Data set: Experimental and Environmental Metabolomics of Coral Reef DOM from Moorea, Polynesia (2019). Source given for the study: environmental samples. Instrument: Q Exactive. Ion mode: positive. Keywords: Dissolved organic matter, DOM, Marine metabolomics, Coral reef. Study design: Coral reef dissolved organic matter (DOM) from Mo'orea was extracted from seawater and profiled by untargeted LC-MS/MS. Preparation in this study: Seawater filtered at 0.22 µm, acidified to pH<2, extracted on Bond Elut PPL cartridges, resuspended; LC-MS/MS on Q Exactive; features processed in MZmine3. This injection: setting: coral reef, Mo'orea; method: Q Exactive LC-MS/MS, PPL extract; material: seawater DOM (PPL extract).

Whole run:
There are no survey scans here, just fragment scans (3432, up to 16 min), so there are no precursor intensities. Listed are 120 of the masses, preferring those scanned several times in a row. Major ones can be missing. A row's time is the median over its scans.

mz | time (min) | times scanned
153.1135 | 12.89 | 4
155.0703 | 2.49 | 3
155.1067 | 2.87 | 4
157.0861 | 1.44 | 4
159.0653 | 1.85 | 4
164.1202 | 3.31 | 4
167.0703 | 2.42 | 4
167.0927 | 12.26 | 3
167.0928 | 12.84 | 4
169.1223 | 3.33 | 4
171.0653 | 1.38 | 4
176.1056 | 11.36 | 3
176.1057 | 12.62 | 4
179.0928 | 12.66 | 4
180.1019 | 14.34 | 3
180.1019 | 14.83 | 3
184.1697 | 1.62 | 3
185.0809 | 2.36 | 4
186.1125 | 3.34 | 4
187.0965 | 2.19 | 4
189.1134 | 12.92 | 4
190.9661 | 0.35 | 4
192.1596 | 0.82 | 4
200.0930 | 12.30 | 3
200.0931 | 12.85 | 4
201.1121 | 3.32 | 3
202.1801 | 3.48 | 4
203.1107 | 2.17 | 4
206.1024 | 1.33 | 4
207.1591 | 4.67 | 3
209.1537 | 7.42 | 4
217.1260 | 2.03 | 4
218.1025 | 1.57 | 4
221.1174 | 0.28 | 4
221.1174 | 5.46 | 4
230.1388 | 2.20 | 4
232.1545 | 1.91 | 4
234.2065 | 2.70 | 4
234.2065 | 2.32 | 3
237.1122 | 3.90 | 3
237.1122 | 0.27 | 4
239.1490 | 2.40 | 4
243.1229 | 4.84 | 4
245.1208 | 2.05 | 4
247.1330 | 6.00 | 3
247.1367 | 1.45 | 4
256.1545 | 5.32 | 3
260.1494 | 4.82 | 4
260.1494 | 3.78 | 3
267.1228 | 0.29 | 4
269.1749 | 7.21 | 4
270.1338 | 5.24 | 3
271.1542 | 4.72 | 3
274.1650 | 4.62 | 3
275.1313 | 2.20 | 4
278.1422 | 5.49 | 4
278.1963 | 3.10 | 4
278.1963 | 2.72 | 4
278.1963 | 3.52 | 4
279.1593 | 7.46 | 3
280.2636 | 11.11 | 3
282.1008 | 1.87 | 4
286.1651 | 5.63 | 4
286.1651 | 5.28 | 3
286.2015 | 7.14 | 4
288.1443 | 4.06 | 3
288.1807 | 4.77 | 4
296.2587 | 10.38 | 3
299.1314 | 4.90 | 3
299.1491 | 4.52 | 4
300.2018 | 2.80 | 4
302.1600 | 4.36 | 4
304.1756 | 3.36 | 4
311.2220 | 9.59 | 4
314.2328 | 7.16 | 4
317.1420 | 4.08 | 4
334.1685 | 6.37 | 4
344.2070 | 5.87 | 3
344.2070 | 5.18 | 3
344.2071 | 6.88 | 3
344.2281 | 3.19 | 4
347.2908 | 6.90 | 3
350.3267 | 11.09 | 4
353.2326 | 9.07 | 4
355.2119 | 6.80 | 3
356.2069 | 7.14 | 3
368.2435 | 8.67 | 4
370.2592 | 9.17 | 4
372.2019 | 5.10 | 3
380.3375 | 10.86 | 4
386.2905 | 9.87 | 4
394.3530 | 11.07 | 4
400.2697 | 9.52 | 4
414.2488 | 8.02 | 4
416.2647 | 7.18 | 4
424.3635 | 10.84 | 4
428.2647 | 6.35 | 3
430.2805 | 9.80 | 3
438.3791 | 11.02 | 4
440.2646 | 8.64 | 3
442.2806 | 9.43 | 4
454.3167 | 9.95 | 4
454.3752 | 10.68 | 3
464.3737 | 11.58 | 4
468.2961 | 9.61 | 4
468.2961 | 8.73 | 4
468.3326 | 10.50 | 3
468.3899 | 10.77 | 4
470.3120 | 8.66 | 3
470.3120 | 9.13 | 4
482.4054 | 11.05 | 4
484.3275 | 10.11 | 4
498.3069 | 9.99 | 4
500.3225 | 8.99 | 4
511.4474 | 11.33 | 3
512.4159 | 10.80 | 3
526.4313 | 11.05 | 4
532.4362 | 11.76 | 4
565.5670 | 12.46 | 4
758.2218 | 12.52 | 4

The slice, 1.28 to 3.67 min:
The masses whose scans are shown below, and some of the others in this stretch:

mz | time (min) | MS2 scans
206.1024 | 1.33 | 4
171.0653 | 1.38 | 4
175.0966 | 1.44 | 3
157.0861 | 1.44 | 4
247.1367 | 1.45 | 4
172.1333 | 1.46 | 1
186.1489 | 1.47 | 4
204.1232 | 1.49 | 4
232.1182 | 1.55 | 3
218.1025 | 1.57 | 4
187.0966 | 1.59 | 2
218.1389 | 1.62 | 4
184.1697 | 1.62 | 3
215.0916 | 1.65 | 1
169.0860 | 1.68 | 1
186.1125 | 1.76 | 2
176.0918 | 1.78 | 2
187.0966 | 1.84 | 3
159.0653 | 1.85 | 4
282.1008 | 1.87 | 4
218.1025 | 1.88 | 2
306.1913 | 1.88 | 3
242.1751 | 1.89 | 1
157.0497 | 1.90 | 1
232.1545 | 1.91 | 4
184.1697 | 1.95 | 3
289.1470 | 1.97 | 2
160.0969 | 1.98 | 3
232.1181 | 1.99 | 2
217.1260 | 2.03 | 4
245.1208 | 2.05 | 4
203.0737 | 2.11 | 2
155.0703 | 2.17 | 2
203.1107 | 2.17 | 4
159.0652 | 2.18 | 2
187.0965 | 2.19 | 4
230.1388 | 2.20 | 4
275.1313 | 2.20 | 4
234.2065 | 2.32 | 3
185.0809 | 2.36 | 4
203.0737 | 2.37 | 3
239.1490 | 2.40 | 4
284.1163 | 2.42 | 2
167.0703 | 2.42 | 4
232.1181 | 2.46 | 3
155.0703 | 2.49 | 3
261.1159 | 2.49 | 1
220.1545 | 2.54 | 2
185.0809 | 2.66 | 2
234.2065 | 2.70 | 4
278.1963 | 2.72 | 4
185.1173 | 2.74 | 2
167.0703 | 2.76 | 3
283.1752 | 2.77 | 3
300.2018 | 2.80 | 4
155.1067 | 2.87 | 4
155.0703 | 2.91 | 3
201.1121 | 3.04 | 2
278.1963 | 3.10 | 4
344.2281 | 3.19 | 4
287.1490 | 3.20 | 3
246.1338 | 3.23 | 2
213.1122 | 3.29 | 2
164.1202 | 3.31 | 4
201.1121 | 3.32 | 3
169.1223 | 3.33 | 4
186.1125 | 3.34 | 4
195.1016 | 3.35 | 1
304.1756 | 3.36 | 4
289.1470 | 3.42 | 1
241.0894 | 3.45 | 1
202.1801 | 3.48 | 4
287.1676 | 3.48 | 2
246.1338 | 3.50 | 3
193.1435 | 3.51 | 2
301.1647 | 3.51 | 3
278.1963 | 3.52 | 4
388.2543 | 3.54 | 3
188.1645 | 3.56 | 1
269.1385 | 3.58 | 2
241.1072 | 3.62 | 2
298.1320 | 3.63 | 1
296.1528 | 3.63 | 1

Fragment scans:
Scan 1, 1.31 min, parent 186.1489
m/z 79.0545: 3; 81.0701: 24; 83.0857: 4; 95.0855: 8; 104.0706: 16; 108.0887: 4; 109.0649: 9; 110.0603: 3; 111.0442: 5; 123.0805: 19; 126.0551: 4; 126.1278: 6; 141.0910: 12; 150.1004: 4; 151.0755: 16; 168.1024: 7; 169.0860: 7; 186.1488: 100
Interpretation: Ion formula C10H20NO2+; adduct and structure open.
Annotated peaks: m/z 79.0545 C6H7+; m/z 81.0701 C6H9+ (loss of C4H11NO2); m/z 83.0857 C6H11+ (loss of C4H9NO2); m/z 95.0855 C7H11+ (loss of C3H9NO2); m/z 104.0706 C4H10NO2+ (loss of C6H10); m/z 109.0649 C7H9O+; m/z 126.1278 C8H16N+ (loss of C2H4O2); m/z 141.0910 C8H13O2+ (loss of C2H7N); m/z 186.1488 precursor

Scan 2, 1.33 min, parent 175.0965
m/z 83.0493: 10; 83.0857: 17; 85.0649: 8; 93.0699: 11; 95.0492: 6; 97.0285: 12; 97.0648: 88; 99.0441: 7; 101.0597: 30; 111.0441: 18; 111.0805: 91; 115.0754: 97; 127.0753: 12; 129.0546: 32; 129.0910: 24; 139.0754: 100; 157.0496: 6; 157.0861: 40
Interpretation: Ion C8H15O4+, likely [M+H]+ of C8H14O4; structure open.
Annotated peaks: m/z 83.0493 C5H7O+ (loss of C3H8O3); m/z 83.0857 C6H11+ (loss of C2H4O4); m/z 85.0649 C5H9O+ (loss of C3H6O3); m/z 93.0699 C7H9+; m/z 95.0492 C6H7O+; m/z 97.0285 C5H5O2+; m/z 97.0648 C6H9O+ (loss of C2H6O3); m/z 99.0441 C5H7O2+ (loss of C3H8O2); m/z 101.0597 C5H9O2+ (loss of C3H6O2); m/z 111.0441 C6H7O2+; m/z 111.0805 C7H11O+ (loss of CH2O2 + H2O); m/z 115.0754 C6H11O2+ (loss of C2H4O2); m/z 129.0546 C6H9O3+ (loss of C2H6O); m/z 129.0910 C7H13O2+ (loss of CH2O2); m/z 157.0861 C8H13O3+ (loss of H2O)

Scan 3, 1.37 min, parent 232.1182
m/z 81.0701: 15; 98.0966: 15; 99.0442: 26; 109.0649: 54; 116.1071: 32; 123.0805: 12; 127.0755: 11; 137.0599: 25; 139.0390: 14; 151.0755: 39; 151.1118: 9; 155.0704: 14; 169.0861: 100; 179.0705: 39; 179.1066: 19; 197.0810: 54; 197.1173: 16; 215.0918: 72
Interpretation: Ion formula C10H18NO5+; adduct and structure open.
Annotated peaks: m/z 81.0701 C6H9+ (loss of C4H9NO5); m/z 99.0442 C5H7O2+ (loss of C5H11NO3); m/z 109.0649 C7H9O+ (loss of C3H9NO4); m/z 137.0599 C8H9O2+; m/z 139.0390 C7H7O3+; m/z 151.0755 C9H11O2+; m/z 155.0704 C8H11O3+ (loss of C2H7NO2); m/z 169.0861 C9H13O3+ (loss of CH5NO2); m/z 179.0705 C10H11O3+ (loss of 2 H2O + NH3); m/z 197.0810 C10H13O4+ (loss of H2O + NH3); m/z 215.0918 C10H15O5+ (loss of NH3)

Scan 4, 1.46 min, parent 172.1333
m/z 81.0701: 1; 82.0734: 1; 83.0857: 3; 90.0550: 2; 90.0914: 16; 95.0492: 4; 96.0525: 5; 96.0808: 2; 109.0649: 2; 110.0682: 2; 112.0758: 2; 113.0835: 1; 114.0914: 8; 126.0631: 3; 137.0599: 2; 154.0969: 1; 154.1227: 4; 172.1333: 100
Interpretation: Ion formula C9H18NO2+; adduct and structure open.
Annotated peaks: m/z 81.0701 C6H9+ (loss of C3H9NO2); m/z 83.0857 C6H11+ (loss of C3H7NO2); m/z 90.0550 C3H8NO2+ (loss of C6H10); m/z 90.0914 C4H12NO+ (loss of C5H6O); m/z 95.0492 C6H7O+; m/z 96.0808 C6H10N+ (loss of C3H8O2); m/z 109.0649 C7H9O+; m/z 112.0758 C6H10NO+ (loss of C3H8O); m/z 114.0914 C6H12NO+ (loss of C3H6O); m/z 154.1227 C9H16NO+ (loss of H2O); m/z 172.1333 precursor

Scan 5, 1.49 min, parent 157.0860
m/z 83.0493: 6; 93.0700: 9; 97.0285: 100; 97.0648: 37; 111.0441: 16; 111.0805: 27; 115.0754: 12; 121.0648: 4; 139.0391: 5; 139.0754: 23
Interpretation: Ion formula C8H13O3+; adduct and structure open.
Annotated peaks: m/z 83.0493 C5H7O+ (loss of C3H6O2); m/z 93.0700 C7H9+ (loss of CH2O2 + H2O); m/z 97.0285 C5H5O2+ (loss of C3H8O); m/z 97.0648 C6H9O+ (loss of C2H4O2); m/z 111.0441 C6H7O2+ (loss of C2H6O); m/z 111.0805 C7H11O+ (loss of CH2O2); m/z 115.0754 C6H11O2+ (loss of C2H2O)

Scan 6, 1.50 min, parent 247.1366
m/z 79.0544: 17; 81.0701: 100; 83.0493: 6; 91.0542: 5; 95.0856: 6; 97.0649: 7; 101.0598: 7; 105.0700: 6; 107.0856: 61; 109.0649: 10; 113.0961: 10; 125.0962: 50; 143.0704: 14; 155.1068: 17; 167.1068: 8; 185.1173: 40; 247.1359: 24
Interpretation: Best formula C12H22O3S as [M+H]+; not identified further.
Annotated peaks: m/z 79.0544 C6H7+; m/z 81.0701 C6H9+ (loss of C6H14O3S); m/z 83.0493 C5H7O+ (loss of C7H16O2S); m/z 91.0542 C7H7+; m/z 95.0856 C7H11+ (loss of C5H12O3S); m/z 97.0649 C6H9O+ (loss of C6H14O2S); m/z 101.0598 C5H9O2+ (loss of C7H14OS); m/z 105.0700 C8H9+; m/z 107.0856 C8H11+; m/z 109.0649 C7H9O+; m/z 113.0961 C7H13O+ (loss of C5H10O2S); m/z 143.0704 C7H11O3+ (loss of C5H12S); m/z 155.1068 C9H15O2+ (loss of C3H8OS); m/z 185.1173 C10H17O3+ (loss of C2H6S); m/z 247.1359 precursor

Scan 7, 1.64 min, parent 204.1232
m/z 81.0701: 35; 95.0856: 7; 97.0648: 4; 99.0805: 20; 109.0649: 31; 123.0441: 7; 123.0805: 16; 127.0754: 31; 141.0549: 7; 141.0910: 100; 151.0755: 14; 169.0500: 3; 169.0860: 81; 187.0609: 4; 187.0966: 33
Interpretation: Ion formula C9H18NO4+; adduct and structure open.
Annotated peaks: m/z 81.0701 C6H9+ (loss of C3H9NO4); m/z 95.0856 C7H11+ (loss of C2H7NO4); m/z 99.0805 C6H11O+ (loss of C3H7NO3); m/z 109.0649 C7H9O+; m/z 123.0441 C7H7O2+; m/z 141.0549 C7H9O3+; m/z 141.0910 C8H13O2+ (loss of CH5NO2); m/z 151.0755 C9H11O2+ (loss of 2 H2O + NH3); m/z 169.0860 C9H13O3+ (loss of H2O + NH3); m/z 187.0966 C9H15O4+ (loss of NH3)

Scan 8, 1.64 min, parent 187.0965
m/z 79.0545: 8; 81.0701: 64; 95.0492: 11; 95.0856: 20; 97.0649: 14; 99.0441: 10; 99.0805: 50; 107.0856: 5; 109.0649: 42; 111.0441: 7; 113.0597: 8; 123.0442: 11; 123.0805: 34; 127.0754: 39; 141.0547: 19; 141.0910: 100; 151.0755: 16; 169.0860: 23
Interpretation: Ion formula C9H15O4+; adduct and structure open.
Annotated peaks: m/z 79.0545 C6H7+ (loss of C3H8O4); m/z 81.0701 C6H9+ (loss of C3H6O4); m/z 95.0492 C6H7O+ (loss of C3H8O3); m/z 95.0856 C7H11+ (loss of C2H4O4); m/z 97.0649 C6H9O+ (loss of C3H6O3); m/z 99.0441 C5H7O2+ (loss of C4H8O2); m/z 99.0805 C6H11O+ (loss of C3H4O3); m/z 107.0856 C8H11+ (loss of CH4O4); m/z 109.0649 C7H9O+ (loss of C2H6O3); m/z 111.0441 C6H7O2+ (loss of C3H8O2); m/z 113.0597 C6H9O2+ (loss of C3H6O2); m/z 123.0442 C7H7O2+; m/z 141.0547 C7H9O3+ (loss of C2H6O); m/z 141.0910 C8H13O2+ (loss of CH2O2); m/z 151.0755 C9H11O2+ (loss of 2 H2O); m/z 169.0860 C9H13O3+ (loss of H2O)

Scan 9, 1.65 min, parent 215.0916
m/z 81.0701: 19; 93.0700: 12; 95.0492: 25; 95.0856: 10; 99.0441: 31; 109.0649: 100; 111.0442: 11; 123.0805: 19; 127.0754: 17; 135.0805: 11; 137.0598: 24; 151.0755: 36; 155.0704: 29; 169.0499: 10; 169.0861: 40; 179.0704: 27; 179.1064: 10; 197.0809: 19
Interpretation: Ion formula C10H15O5+; adduct and structure open.
Annotated peaks: m/z 81.0701 C6H9+ (loss of C4H6O5); m/z 93.0700 C7H9+ (loss of C3H6O5); m/z 95.0492 C6H7O+ (loss of C4H8O4); m/z 95.0856 C7H11+ (loss of C3H4O5); m/z 99.0441 C5H7O2+ (loss of C5H8O3); m/z 109.0649 C7H9O+ (loss of C3H6O4); m/z 111.0442 C6H7O2+ (loss of C4H8O3); m/z 137.0598 C8H9O2+ (loss of C2H6O3); m/z 151.0755 C9H11O2+ (loss of CH2O2 + H2O); m/z 155.0704 C8H11O3+ (loss of C2H4O2); m/z 169.0499 C8H9O4+ (loss of C2H6O); m/z 169.0861 C9H13O3+ (loss of CH2O2); m/z 179.0704 C10H11O3+ (loss of 2 H2O); m/z 197.0809 C10H13O4+ (loss of H2O)

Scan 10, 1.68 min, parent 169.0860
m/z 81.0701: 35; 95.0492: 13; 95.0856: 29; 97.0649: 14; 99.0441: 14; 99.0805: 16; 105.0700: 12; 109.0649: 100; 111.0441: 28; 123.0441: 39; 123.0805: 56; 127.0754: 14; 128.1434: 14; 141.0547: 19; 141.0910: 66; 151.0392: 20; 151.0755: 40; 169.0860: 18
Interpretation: Ion formula C9H13O3+; adduct and structure open.
Annotated peaks: m/z 81.0701 C6H9+ (loss of C3H4O3); m/z 95.0492 C6H7O+ (loss of C3H6O2); m/z 95.0856 C7H11+ (loss of C2H2O3); m/z 97.0649 C6H9O+ (loss of C3H4O2); m/z 99.0441 C5H7O2+ (loss of C4H6O); m/z 99.0805 C6H11O+ (loss of C3H2O2); m/z 105.0700 C8H9+ (loss of CH2O2 + H2O); m/z 109.0649 C7H9O+ (loss of C2H4O2); m/z 111.0441 C6H7O2+ (loss of C3H6O); m/z 123.0441 C7H7O2+ (loss of C2H6O); m/z 141.0547 C7H9O3+ (loss of C2H4); m/z 141.0910 C8H13O2+ (loss of CO); m/z 151.0755 C9H11O2+ (loss of H2O); m/z 169.0860 precursor

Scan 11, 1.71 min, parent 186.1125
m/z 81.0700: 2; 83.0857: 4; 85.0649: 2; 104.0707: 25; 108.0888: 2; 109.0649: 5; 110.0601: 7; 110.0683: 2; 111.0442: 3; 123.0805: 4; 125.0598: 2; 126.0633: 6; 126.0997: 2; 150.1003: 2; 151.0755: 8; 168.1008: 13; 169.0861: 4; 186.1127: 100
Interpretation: Ion formula C9H16NO3+; adduct and structure open.
Annotated peaks: m/z 81.0700 C6H9+ (loss of C3H7NO3); m/z 83.0857 C6H11+ (loss of C3H5NO3); m/z 85.0649 C5H9O+ (loss of C4H7NO2); m/z 104.0707 C4H10NO2+ (loss of C5H6O); m/z 109.0649 C7H9O+ (loss of C2H7NO2); m/z 110.0601 C6H8NO+ (loss of C3H8O2); m/z 111.0442 C6H7O2+ (loss of C3H9NO); m/z 151.0755 C9H11O2+ (loss of H2O + NH3); m/z 169.0861 C9H13O3+ (loss of NH3); m/z 186.1127 precursor

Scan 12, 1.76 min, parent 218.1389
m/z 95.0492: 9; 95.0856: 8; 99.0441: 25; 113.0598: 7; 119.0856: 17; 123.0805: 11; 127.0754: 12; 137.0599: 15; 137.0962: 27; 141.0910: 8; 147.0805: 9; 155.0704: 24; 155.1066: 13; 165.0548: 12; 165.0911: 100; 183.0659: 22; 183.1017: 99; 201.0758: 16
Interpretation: Ion C10H20NO4+, likely [M+NH4]+ of C10H16O4; structure open.
Annotated peaks: m/z 95.0492 C6H7O+; m/z 95.0856 C7H11+ (loss of C3H9NO4); m/z 99.0441 C5H7O2+ (loss of C5H13NO2); m/z 113.0598 C6H9O2+ (loss of C4H11NO2); m/z 119.0856 C9H11+; m/z 137.0599 C8H9O2+; m/z 141.0910 C8H13O2+ (loss of C2H7NO2); m/z 147.0805 C10H11O+; m/z 155.0704 C8H11O3+; m/z 155.1066 C9H15O2+ (loss of CH5NO2); m/z 183.1017 C10H15O3+ (loss of H2O + NH3)

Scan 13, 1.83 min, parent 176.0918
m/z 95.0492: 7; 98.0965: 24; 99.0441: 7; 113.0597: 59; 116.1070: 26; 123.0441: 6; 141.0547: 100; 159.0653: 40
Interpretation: Ion formula C7H14NO4+; adduct and structure open.
Annotated peaks: m/z 95.0492 C6H7O+; m/z 99.0441 C5H7O2+ (loss of C2H7NO2); m/z 113.0597 C6H9O2+ (loss of CH5NO2); m/z 123.0441 C7H7O2+ (loss of 2 H2O + NH3); m/z 141.0547 C7H9O3+ (loss of H2O + NH3); m/z 159.0653 C7H11O4+ (loss of NH3)

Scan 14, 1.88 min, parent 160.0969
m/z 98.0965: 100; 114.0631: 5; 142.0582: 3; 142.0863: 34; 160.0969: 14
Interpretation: Ion C7H14NO3+, likely [M+H]+ of C7H13NO3; structure open.
Chance of each structure for C7H13NO3 [M+H]+: 7-amino-3-oxoheptanoic acid, NCCCCC(=O)CC(=O)O (0.10); none of these (0.90)
Annotated peaks: m/z 98.0965 C6H12N+ (loss of CH2O3); m/z 142.0863 C7H12NO2+ (loss of H2O); m/z 160.0969 precursor

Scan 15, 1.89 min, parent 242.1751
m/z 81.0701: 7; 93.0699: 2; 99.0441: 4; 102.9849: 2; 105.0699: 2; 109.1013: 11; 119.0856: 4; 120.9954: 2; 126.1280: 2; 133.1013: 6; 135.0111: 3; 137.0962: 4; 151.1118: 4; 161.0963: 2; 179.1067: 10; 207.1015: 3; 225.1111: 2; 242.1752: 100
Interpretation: Ion formula C13H24NO3+; adduct and structure open.
Annotated peaks: m/z 81.0701 C6H9+ (loss of C7H15NO3); m/z 93.0699 C7H9+ (loss of C6H15NO3); m/z 99.0441 C5H7O2+ (loss of C8H17NO); m/z 105.0699 C8H9+; m/z 109.1013 C8H13+ (loss of C5H11NO3); m/z 119.0856 C9H11+; m/z 126.1280 C8H16N+ (loss of C5H8O3); m/z 151.1118 C10H15O+ (loss of C3H9NO2); m/z 161.0963 C11H13O+; m/z 179.1067 C11H15O2+; m/z 242.1752 precursor

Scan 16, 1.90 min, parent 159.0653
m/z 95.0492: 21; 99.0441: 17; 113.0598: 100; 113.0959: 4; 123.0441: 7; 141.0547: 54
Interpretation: Ion C7H11O4+, likely [M+H]+ of C7H10O4; structure open.
Annotated peaks: m/z 95.0492 C6H7O+ (loss of CH2O2 + H2O); m/z 99.0441 C5H7O2+ (loss of C2H4O2); m/z 113.0598 C6H9O2+ (loss of CH2O2); m/z 123.0441 C7H7O2+ (loss of 2 H2O); m/z 141.0547 C7H9O3+ (loss of H2O)

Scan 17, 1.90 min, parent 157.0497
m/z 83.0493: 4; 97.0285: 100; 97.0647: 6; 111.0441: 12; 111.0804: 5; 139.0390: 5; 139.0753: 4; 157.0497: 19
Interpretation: Ion formula C7H9O4+; adduct and structure open.
Annotated peaks: m/z 97.0285 C5H5O2+ (loss of C2H4O2); m/z 111.0441 C6H7O2+ (loss of CH2O2); m/z 139.0390 C7H7O3+ (loss of H2O); m/z 157.0497 precursor

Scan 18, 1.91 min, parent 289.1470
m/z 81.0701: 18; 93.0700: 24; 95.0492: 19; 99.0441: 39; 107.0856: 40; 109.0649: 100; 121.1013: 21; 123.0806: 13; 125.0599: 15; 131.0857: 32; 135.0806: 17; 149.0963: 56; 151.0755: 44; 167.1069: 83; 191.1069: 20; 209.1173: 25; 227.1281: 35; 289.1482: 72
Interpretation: The ion is best explained as C14H25O4S+.
Annotated peaks: m/z 81.0701 C6H9+; m/z 93.0700 C7H9+ (loss of C7H16O4S); m/z 95.0492 C6H7O+ (loss of C8H18O3S); m/z 99.0441 C5H7O2+ (loss of C9H18O2S); m/z 107.0856 C8H11+ (loss of C6H14O4S); m/z 109.0649 C7H9O+ (loss of C7H16O3S); m/z 131.0857 C10H11+; m/z 151.0755 C9H11O2+; m/z 191.1069 C12H15O2+; m/z 209.1173 C12H17O3+; m/z 227.1281 C12H19O4+ (loss of C2H6S); m/z 289.1482 precursor

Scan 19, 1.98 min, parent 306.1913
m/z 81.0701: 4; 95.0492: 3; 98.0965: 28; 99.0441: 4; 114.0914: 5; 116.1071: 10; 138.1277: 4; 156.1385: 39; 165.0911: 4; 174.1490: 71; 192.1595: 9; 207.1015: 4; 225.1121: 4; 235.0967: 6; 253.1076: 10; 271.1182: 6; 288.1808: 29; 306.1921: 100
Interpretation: Ion C14H28NO6+, likely [M+H]+ of C14H27NO6; structure open.
Annotated peaks: m/z 81.0701 C6H9+; m/z 95.0492 C6H7O+; m/z 98.0965 C6H12N+; m/z 99.0441 C5H7O2+; m/z 114.0914 C6H12NO+ (loss of C8H16O5); m/z 116.1071 C6H14NO+ (loss of C8H14O5); m/z 138.1277 C9H16N+ (loss of C5H12O6); m/z 156.1385 C9H18NO+ (loss of C5H10O5); m/z 174.1490 C9H20NO2+ (loss of C5H8O4); m/z 192.1595 C9H22NO3+ (loss of C5H6O3); m/z 207.1015 C12H15O3+; m/z 225.1121 C12H17O4+; m/z 288.1808 C14H26NO5+ (loss of H2O); m/z 306.1921 precursor

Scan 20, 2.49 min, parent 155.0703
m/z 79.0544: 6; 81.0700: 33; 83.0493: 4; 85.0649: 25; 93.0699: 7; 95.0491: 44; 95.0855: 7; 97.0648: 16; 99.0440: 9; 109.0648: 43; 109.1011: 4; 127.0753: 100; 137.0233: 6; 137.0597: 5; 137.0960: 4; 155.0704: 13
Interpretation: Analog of 4-hydroxyphenylacetic acid (O=C(O)Cc1ccc(O)cc1); mass difference +2.0157, +H2. So [M+H]+ of C8H10O3. Treat the relationship as a lead only.
Annotated peaks: m/z 79.0544 C6H7+ (loss of C2H4O3); m/z 81.0700 C6H9+ (loss of C2H2O3); m/z 83.0493 C5H7O+ (loss of C3H4O2); m/z 85.0649 C5H9O+ (loss of C3H2O2); m/z 93.0699 C7H9+ (loss of CH2O3); m/z 95.0491 C6H7O+ (loss of C2H4O2); m/z 97.0648 C6H9O+ (loss of C2H2O2); m/z 109.0648 C7H9O+ (loss of CH2O2); m/z 155.0704 precursor

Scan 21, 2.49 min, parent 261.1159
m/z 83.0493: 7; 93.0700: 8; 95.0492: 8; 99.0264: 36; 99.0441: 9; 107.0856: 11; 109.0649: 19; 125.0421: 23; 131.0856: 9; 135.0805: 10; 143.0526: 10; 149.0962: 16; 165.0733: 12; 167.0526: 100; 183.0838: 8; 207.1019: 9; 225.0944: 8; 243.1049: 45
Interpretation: Ion formula probably C12H21O4S+.
Annotated peaks: m/z 83.0493 C5H7O+ (loss of C7H14O3S); m/z 93.0700 C7H9+ (loss of C5H12O4S); m/z 95.0492 C6H7O+ (loss of C6H14O3S); m/z 99.0264 C5H7S+ (loss of C7H14O4); m/z 99.0441 C5H7O2+ (loss of C7H14O2S); m/z 107.0856 C8H11+ (loss of C4H10O4S); m/z 109.0649 C7H9O+ (loss of C5H12O3S); m/z 125.0421 C7H9S+ (loss of C5H12O4); m/z 131.0856 C10H11+; m/z 143.0526 C7H11OS+ (loss of C5H10O3); m/z 165.0733 C10H13S+; m/z 167.0526 C9H11OS+; m/z 183.0838 C10H15OS+ (loss of C2H6O3); m/z 207.1019 C12H15O3+; m/z 225.0944 C12H17O2S+ (loss of 2 H2O); m/z 243.1049 C12H19O3S+ (loss of H2O)

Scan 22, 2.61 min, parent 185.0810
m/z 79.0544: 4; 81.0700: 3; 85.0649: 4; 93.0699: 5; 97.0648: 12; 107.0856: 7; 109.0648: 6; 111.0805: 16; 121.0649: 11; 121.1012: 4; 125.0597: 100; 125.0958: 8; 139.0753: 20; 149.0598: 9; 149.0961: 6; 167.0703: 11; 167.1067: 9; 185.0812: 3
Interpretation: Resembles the [M+H]+ spectrum of Hydroxyphenyllactic acid (O=C(O)C(O)Cc1ccc(O)cc1, m/z 183.0652); the precursor differs by +H2. Likely C9H12O4, observed as [M+H]+. The formula is firmer than the structure.
Annotated peaks: m/z 79.0544 C6H7+ (loss of C3H6O4); m/z 81.0700 C6H9+ (loss of C3H4O4); m/z 93.0699 C7H9+ (loss of C2H4O4); m/z 97.0648 C6H9O+ (loss of C3H4O3); m/z 109.0648 C7H9O+ (loss of C2H4O3); m/z 111.0805 C7H11O+ (loss of C2H2O3); m/z 149.0598 C9H9O2+ (loss of 2 H2O); m/z 167.0703 C9H11O3+ (loss of H2O); m/z 185.0812 precursor

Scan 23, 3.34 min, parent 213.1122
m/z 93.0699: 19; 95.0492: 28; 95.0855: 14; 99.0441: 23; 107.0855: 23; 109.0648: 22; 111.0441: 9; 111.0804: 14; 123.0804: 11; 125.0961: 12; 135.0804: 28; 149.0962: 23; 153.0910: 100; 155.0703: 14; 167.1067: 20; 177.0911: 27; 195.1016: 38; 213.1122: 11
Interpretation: Ion formula C11H17O4+; adduct and structure open. This scan alone may not settle the call.
Annotated peaks: m/z 93.0699 C7H9+ (loss of C4H8O4); m/z 95.0492 C6H7O+ (loss of C5H10O3); m/z 95.0855 C7H11+ (loss of C4H6O4); m/z 99.0441 C5H7O2+ (loss of C6H10O2); m/z 107.0855 C8H11+ (loss of C3H6O4); m/z 109.0648 C7H9O+ (loss of C4H8O3); m/z 111.0441 C6H7O2+ (loss of C5H10O2); m/z 111.0804 C7H11O+ (loss of C4H6O3); m/z 155.0703 C8H11O3+ (loss of C3H6O); m/z 177.0911 C11H13O2+ (loss of 2 H2O); m/z 195.1016 C11H15O3+ (loss of H2O); m/z 213.1122 precursor

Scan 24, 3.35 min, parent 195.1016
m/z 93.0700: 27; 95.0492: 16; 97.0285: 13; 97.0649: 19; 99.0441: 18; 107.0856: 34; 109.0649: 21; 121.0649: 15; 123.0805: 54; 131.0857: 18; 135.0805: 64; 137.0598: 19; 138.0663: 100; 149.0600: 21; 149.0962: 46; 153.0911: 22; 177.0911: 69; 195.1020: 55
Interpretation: Ion C11H15O3+, likely [M+H]+ of C11H14O3; structure open.
Annotated peaks: m/z 93.0700 C7H9+ (loss of C4H6O3); m/z 95.0492 C6H7O+ (loss of C5H8O2); m/z 97.0285 C5H5O2+ (loss of C6H10O); m/z 97.0649 C6H9O+ (loss of C5H6O2); m/z 99.0441 C5H7O2+ (loss of C6H8O); m/z 107.0856 C8H11+ (loss of C3H4O3); m/z 109.0649 C7H9O+ (loss of C4H6O2); m/z 131.0857 C10H11+ (loss of CH2O2 + H2O); m/z 137.0598 C8H9O2+ (loss of C3H6O); m/z 149.0600 C9H9O2+ (loss of C2H6O); m/z 177.0911 C11H13O2+ (loss of H2O); m/z 195.1020 precursor

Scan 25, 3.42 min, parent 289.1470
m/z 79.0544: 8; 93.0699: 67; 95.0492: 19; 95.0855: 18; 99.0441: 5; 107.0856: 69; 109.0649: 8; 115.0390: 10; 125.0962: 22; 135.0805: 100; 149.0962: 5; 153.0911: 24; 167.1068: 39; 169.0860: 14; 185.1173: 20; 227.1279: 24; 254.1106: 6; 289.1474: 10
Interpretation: Precursor ion composition C14H25O4S+; no structure assigned.
Annotated peaks: m/z 79.0544 C6H7+; m/z 93.0699 C7H9+ (loss of C7H16O4S); m/z 95.0492 C6H7O+ (loss of C8H18O3S); m/z 95.0855 C7H11+ (loss of C7H14O4S); m/z 99.0441 C5H7O2+ (loss of C9H18O2S); m/z 107.0856 C8H11+ (loss of C6H14O4S); m/z 109.0649 C7H9O+ (loss of C7H16O3S); m/z 115.0390 C5H7O3+ (loss of C9H18OS); m/z 169.0860 C9H13O3+ (loss of C5H12OS); m/z 185.1173 C10H17O3+ (loss of C4H8OS); m/z 227.1279 C12H19O4+ (loss of C2H6S); m/z 289.1474 precursor

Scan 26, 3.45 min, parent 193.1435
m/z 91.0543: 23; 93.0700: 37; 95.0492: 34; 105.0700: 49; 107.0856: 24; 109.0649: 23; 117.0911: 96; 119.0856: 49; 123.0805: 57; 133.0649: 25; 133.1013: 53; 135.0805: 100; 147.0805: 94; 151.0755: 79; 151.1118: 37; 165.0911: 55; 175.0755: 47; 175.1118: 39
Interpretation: Ion C9H21O4+, likely [M+H]+ of C9H20O4; structure open. Much of the strong signal is not assigned to this ion.

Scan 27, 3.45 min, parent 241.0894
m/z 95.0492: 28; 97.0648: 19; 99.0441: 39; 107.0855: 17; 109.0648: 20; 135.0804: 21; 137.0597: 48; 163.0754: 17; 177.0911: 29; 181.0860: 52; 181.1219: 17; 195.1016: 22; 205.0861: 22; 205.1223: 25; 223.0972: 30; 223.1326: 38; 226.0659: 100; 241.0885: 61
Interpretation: Candidate ion formulas, none certain: C12H17O3S+, score 0.63. If C12H17O3S+: assigned product ions: 205.0861 C12H13O3+, 195.1016 C11H15O3+, 181.1219 C11H17O2+, 181.0860 C10H13O3+, 177.0911 C11H13O2+, 163.0754 C10H11O2+, 137.0597 C8H9O2+, 109.0648 C7H9O+, 107.0855 C8H11+, 99.0441 C5H7O2+, 97.0648 C6H9O+, 95.0492 C6H7O+.

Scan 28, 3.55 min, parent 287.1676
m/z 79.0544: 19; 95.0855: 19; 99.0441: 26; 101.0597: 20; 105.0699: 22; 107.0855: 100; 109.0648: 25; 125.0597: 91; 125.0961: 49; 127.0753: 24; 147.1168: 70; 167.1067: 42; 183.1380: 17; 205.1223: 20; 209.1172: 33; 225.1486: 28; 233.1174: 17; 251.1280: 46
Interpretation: Candidate ion formulas, none certain: C15H27O3S+, score 0.83. If C15H27O3S+: assigned ions: 225.1486 C13H21O3+, 209.1172 C12H17O3+, 205.1223 C13H17O2+, 183.1380 C11H19O2+, 147.1168 C11H15+, 109.0648 C7H9O+, 107.0855 C8H11+, 105.0699 C8H9+, 101.0597 C5H9O2+, 99.0441 C5H7O2+, 95.0855 C7H11+, 79.0544 C6H7+.

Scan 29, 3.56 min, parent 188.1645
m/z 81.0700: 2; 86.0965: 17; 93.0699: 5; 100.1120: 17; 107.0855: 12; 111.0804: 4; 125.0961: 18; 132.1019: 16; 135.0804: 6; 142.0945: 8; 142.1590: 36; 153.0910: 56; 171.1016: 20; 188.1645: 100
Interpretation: Ion C10H22NO2+, likely [M+H]+ of C10H21NO2; structure open. Likely class: Carboxylic acids and derivatives.
Chance of each structure for C10H21NO2 [M+H]+: 2-(dibutylamino)acetic acid, CCCCN(CCCC)CC(=O)O (0.26); none of these (0.74)
Annotated peaks: m/z 81.0700 C6H9+; m/z 86.0965 C5H12N+ (loss of C5H10O2); m/z 93.0699 C7H9+; m/z 100.1120 C6H14N+ (loss of C4H8O2); m/z 107.0855 C8H11+; m/z 111.0804 C7H11O+; m/z 132.1019 C6H14NO2+ (loss of C4H8); m/z 142.1590 C9H20N+ (loss of CH2O2); m/z 188.1645 precursor

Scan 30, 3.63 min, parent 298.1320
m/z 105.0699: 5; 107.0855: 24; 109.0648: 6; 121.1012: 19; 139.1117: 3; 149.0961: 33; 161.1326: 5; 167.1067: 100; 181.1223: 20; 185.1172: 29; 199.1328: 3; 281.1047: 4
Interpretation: Candidate ion formulas, none certain: C11H24NO6S+, score 0.52; C14H21ClN3O2+, score 0.20. If right, neutral C11H23NO6S, [M+H]+. If C11H24NO6S+: fragment formulas: 185.1172 C10H17O3+, 109.0648 C7H9O+, 107.0855 C8H11+, 105.0699 C8H9+.

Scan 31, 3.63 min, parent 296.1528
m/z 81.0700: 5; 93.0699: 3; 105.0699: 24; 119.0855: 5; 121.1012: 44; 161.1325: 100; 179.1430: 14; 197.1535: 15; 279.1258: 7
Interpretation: Ion formula probably C12H26NO5S+.
Annotated peaks: m/z 81.0700 C6H9+; m/z 105.0699 C8H9+; m/z 119.0855 C9H11+; m/z 161.1325 C12H17+; m/z 197.1535 C12H21O2+; m/z 279.1258 C12H23O5S+ (loss of NH3)

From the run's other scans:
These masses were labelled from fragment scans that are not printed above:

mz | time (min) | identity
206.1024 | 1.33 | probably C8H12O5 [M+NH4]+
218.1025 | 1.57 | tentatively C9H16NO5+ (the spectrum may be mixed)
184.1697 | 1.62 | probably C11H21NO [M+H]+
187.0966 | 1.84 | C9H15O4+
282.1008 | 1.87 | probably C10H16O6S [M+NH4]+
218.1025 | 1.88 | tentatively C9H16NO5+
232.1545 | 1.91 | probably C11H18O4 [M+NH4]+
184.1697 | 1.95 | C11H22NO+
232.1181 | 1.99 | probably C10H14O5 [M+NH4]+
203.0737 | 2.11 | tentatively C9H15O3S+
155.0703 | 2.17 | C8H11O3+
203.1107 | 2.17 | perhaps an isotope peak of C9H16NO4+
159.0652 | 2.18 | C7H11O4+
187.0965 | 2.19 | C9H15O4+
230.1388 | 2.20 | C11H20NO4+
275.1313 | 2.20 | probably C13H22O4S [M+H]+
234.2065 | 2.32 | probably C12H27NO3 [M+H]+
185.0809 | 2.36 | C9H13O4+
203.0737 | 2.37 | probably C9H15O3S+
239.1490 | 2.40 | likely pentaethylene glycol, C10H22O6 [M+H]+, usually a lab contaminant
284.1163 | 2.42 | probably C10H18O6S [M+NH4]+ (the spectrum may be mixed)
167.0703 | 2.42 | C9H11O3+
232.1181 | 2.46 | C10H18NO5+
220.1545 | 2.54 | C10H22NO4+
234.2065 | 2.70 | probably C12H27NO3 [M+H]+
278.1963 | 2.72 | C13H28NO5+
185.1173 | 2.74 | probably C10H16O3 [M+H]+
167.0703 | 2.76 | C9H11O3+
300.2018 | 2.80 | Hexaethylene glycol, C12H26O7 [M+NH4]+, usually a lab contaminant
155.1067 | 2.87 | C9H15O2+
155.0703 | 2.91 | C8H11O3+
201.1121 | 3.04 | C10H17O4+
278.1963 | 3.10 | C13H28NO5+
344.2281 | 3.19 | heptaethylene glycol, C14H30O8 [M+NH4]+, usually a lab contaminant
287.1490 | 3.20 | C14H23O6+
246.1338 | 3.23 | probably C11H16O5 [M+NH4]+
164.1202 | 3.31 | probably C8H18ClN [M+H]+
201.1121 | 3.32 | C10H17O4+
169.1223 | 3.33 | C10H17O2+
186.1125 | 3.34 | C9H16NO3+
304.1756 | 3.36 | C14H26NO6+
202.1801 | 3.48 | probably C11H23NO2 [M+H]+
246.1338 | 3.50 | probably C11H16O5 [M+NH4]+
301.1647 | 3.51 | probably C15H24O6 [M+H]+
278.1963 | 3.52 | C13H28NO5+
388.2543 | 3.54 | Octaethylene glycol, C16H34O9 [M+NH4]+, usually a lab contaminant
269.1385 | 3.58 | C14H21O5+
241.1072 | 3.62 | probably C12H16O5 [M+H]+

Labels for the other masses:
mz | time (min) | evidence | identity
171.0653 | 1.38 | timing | probably [M+H-H2O]+ of the molecule that gives 206.1024 (C8H12O5)
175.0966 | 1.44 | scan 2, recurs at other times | probably C8H14O4 [M+H]+ (perhaps background, or a peak's tail)
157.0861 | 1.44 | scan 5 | C8H13O3+
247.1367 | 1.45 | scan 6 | probably C12H22O3S [M+H]+
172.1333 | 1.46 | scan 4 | C9H18NO2+
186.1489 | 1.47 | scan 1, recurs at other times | C10H20NO2+ (perhaps background, or a peak's tail)
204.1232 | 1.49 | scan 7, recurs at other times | C9H18NO4+ (perhaps background, or a peak's tail)
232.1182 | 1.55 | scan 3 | C10H18NO5+
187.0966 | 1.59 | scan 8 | C9H15O4+
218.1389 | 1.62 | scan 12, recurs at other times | probably C10H16O4 [M+NH4]+ (perhaps background, or a peak's tail)
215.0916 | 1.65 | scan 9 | C10H15O5+
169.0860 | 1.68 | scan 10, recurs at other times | C9H13O3+ (perhaps background, or a peak's tail)
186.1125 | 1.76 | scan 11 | C9H16NO3+
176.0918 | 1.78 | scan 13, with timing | probably [M+NH4]+ of the molecule that gives 159.0653 (C7H10O4)
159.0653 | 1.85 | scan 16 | probably C7H10O4 [M+H]+
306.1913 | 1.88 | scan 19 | probably C14H27NO6 [M+H]+
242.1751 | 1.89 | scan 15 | C13H24NO3+
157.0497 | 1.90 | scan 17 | C7H9O4+
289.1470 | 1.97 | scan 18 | C14H25O4S+
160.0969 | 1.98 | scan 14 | probably C7H13NO3 [M+H]+
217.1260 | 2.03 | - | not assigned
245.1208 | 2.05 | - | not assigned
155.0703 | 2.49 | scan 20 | probably C8H10O3 [M+H]+
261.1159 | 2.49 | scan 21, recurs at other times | tentatively C12H21O4S+ (perhaps background, or a peak's tail)
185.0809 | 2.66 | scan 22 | probably C9H12O4 [M+H]+
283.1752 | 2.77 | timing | probably [M+H]+ of the molecule that gives 300.2018 (Hexaethylene glycol), usually a lab contaminant
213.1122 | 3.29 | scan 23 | probably C11H17O4+
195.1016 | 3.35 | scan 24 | probably C11H14O3 [M+H]+
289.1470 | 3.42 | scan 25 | C14H25O4S+
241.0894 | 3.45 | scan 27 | not assigned
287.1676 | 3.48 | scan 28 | not assigned
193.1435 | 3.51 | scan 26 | probably C9H20O4 [M+H]+ (the spectrum may be mixed)
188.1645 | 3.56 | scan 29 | probably C10H21NO2 [M+H]+
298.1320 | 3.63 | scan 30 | not assigned
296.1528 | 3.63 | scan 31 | tentatively C12H26NO5S+

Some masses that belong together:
- At 1.33 min, 2 masses probably come from one molecule, C8H12O5: 206.1024 [M+NH4]+ and 171.0653 [M+H-H2O]+.
- At 1.85 min, 2 masses probably come from one molecule, C7H10O4: 159.0653 [M+H]+ and 176.0918 [M+NH4]+.
- At 2.80 min, 2 masses probably come from one molecule, Hexaethylene glycol (C12H26O7), usually a lab contaminant: 300.2018 [M+NH4]+ and 283.1752 [M+H]+.